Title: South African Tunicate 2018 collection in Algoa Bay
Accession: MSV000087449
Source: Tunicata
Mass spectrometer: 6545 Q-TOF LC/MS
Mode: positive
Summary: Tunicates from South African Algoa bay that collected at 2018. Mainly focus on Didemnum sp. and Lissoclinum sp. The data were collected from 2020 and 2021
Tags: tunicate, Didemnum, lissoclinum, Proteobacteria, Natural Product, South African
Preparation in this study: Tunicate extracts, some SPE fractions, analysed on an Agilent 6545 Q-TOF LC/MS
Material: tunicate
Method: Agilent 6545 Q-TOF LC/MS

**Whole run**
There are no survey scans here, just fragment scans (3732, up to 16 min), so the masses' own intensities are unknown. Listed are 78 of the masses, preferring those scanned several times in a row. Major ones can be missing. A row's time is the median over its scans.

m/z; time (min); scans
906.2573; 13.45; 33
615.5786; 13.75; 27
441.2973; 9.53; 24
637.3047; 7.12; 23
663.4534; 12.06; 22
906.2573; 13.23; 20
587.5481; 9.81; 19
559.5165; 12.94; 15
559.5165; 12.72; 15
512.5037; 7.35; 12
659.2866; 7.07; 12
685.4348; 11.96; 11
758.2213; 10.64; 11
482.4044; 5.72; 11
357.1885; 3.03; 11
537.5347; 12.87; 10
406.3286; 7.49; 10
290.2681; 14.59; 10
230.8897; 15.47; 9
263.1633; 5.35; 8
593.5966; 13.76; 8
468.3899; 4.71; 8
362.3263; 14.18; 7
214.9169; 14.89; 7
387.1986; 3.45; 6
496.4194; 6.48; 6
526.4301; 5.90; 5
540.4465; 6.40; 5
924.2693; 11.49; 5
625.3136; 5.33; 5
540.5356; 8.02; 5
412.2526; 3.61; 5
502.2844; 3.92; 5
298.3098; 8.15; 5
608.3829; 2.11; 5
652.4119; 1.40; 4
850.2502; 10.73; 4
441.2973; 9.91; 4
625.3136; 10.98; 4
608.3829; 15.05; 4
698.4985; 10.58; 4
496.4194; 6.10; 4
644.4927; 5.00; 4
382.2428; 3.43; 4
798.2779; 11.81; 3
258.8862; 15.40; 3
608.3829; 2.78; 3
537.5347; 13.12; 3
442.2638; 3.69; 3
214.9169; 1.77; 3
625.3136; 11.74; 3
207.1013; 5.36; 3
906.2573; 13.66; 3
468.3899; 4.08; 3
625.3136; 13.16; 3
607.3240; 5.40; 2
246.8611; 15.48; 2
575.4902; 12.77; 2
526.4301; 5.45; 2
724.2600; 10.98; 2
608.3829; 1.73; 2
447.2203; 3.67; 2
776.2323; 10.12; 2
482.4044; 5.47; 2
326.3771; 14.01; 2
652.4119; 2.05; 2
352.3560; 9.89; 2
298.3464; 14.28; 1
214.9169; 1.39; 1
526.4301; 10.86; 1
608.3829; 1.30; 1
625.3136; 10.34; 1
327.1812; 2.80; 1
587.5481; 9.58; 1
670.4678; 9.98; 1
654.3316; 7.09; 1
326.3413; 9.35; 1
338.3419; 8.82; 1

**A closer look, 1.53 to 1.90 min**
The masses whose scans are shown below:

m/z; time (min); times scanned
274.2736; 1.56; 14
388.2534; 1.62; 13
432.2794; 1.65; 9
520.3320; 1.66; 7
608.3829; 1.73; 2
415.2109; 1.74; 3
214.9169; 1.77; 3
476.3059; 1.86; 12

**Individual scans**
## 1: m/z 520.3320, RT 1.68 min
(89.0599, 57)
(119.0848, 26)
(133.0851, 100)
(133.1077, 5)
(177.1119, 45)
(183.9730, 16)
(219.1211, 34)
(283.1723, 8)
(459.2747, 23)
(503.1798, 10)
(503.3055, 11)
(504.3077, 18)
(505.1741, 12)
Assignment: [M+NH4]+ of C22H46O12; best candidate, uncertain: undecaethylene glycol, OCCOCCOCCOCCOCCOCCOCCOCCOCCOCCOCCO. Likely class: Organooxygen compounds.
Candidates for C22H46O12 [M+NH4]+, with the chance of each: 59% undecaethylene glycol, OCCOCCOCCOCCOCCOCCOCCOCCOCCOCCOCCO; 41% not listed
Assigned peaks: 503.3055: C22H47O12+ (loss of NH3); 177.1119: C8H17O4+; 133.0851: C6H13O3+; 119.0848: C9H11+; 89.0599: C4H9O2+

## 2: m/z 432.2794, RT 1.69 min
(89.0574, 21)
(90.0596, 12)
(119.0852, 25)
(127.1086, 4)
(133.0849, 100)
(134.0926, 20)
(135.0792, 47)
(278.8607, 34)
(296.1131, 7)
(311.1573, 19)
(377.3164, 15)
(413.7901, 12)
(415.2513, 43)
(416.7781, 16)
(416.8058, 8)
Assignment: Tentative composition C18H42NO10+. This scan alone may not settle the call.

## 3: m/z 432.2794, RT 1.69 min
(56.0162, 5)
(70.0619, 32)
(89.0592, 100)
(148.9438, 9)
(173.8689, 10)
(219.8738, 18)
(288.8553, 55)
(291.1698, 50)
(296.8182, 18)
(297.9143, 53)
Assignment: Tentative composition C18H42NO10+. This scan alone may not settle the call. Some main peaks are unassigned, so the spectrum may be mixed.

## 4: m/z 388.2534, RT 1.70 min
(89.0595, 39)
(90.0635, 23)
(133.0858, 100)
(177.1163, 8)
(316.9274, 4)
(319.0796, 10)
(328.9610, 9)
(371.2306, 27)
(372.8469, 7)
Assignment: Likely Octaethylene glycol, OCCOCCOCCOCCOCCOCCOCCOCCO (C16H34O9, [M+NH4]+). Likely class: Organooxygen compounds. This scan alone may not settle the call.
Candidates for C16H34O9 [M+NH4]+, with the chance of each: 81% Octaethylene glycol, OCCOCCOCCOCCOCCOCCOCCOCCO; 19% not listed
Assigned peaks: 133.0858: C6H13O3+ from *CCOCCOCCO; 89.0595: C4H9O2+ from *CCOCCO

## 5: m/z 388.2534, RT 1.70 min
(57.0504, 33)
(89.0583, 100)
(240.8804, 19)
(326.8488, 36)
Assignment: Tentative composition C16H38NO9+.

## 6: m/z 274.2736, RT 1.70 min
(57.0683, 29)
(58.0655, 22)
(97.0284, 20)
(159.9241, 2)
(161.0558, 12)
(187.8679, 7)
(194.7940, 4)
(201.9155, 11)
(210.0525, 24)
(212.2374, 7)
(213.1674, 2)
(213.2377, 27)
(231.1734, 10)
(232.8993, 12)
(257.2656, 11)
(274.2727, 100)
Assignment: Tentative composition C16H36NO2+.

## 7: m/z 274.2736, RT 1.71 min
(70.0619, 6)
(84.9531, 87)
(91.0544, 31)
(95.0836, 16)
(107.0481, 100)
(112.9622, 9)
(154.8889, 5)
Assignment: Tentative composition C16H36NO2+.

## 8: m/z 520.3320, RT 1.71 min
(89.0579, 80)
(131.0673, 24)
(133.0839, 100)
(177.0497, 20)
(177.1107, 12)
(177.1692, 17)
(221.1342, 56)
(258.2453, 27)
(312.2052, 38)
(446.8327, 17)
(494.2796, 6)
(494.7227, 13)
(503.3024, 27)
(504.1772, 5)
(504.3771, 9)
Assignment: Ion formula C22H50NO12+; adduct and structure open. Some main peaks are unassigned, so the spectrum may be mixed.

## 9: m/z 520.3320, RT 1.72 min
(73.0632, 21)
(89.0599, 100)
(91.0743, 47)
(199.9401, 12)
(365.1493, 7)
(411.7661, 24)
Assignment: Ion formula C22H50NO12+; adduct and structure open. This scan alone may not settle the call.

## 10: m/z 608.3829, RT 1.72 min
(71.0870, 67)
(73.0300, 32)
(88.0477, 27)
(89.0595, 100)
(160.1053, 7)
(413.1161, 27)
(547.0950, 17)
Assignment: Tentative composition C26H58NO14+. This scan alone may not settle the call.

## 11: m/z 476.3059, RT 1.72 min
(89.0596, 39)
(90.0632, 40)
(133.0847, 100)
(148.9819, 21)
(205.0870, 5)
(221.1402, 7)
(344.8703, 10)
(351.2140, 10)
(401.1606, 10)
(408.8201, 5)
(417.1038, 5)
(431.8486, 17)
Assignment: Tentative composition C20H46NO11+.

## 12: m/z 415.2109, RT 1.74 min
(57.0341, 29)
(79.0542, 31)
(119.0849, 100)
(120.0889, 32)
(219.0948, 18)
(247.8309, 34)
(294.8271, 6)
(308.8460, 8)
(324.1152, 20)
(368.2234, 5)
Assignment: Ion formula C24H31O6+; adduct and structure open. This scan alone may not settle the call.
Assigned peaks: 119.0849: C9H11+; 79.0542: C6H7+; 57.0341: C3H5O+

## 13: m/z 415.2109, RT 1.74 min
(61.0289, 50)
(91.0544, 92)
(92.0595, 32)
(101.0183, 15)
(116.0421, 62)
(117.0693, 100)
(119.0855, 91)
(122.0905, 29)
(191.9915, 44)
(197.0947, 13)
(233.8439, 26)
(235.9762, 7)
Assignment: Tentative composition C24H31O6+.
Assigned peaks: 119.0855: C9H11+; 117.0693: C9H9+; 91.0544: C7H7+; 61.0289: C2H5O2+

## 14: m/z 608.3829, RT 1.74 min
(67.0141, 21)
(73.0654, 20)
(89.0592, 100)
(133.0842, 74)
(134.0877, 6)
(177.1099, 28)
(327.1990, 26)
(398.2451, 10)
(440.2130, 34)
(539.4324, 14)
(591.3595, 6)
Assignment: Ion formula C26H58NO14+; adduct and structure open. This scan alone may not settle the call.

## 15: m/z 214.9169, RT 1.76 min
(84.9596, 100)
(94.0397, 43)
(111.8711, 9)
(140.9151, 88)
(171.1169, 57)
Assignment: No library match. Formula: undetermined.

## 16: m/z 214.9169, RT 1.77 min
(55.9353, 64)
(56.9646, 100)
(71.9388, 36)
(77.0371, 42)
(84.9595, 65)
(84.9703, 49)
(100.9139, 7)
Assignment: Reads as inorganic or metal-containing ion.

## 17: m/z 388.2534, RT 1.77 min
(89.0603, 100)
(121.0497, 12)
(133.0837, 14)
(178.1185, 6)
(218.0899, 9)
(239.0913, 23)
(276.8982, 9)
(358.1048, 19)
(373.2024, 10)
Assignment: Likely Octaethylene glycol, OCCOCCOCCOCCOCCOCCOCCOCCO (C16H34O9, [M+NH4]+).
Candidates for C16H34O9 [M+NH4]+, with the chance of each: 75% Octaethylene glycol, OCCOCCOCCOCCOCCOCCOCCOCCO; 25% not listed
Assigned peaks: 121.0497: C4H9O4+; 89.0603: C4H9O2+ from *CCOCCO

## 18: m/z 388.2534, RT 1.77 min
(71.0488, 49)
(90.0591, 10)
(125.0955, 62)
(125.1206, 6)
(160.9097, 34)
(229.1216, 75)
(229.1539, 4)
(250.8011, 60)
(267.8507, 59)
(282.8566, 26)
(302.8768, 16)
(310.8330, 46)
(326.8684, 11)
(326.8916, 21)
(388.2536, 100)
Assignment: Tentative composition C16H38NO9+. This scan alone may not settle the call. Some main peaks are unassigned, so the spectrum may be mixed.

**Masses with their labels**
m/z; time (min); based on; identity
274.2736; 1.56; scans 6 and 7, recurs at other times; tentatively C16H36NO2+ (perhaps background, or a peak's tail)
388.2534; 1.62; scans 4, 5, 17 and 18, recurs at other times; likely Octaethylene glycol, C16H34O9 [M+NH4]+, usually a lab contaminant (perhaps background, or a peak's tail)
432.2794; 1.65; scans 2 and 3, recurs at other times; tentatively C18H42NO10+ (perhaps background, or a peak's tail)
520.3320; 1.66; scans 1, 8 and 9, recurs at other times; tentatively undecaethylene glycol, C22H46O12 [M+NH4]+, usually a lab contaminant (perhaps background, or a peak's tail)
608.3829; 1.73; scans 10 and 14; tentatively C26H58NO14+
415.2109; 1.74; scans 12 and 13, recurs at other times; probably C24H31O6+ (perhaps background, or a peak's tail)
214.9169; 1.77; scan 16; probably an inorganic or metal-containing ion
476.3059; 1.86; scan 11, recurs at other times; tentatively C20H46NO11+ (perhaps background, or a peak's tail)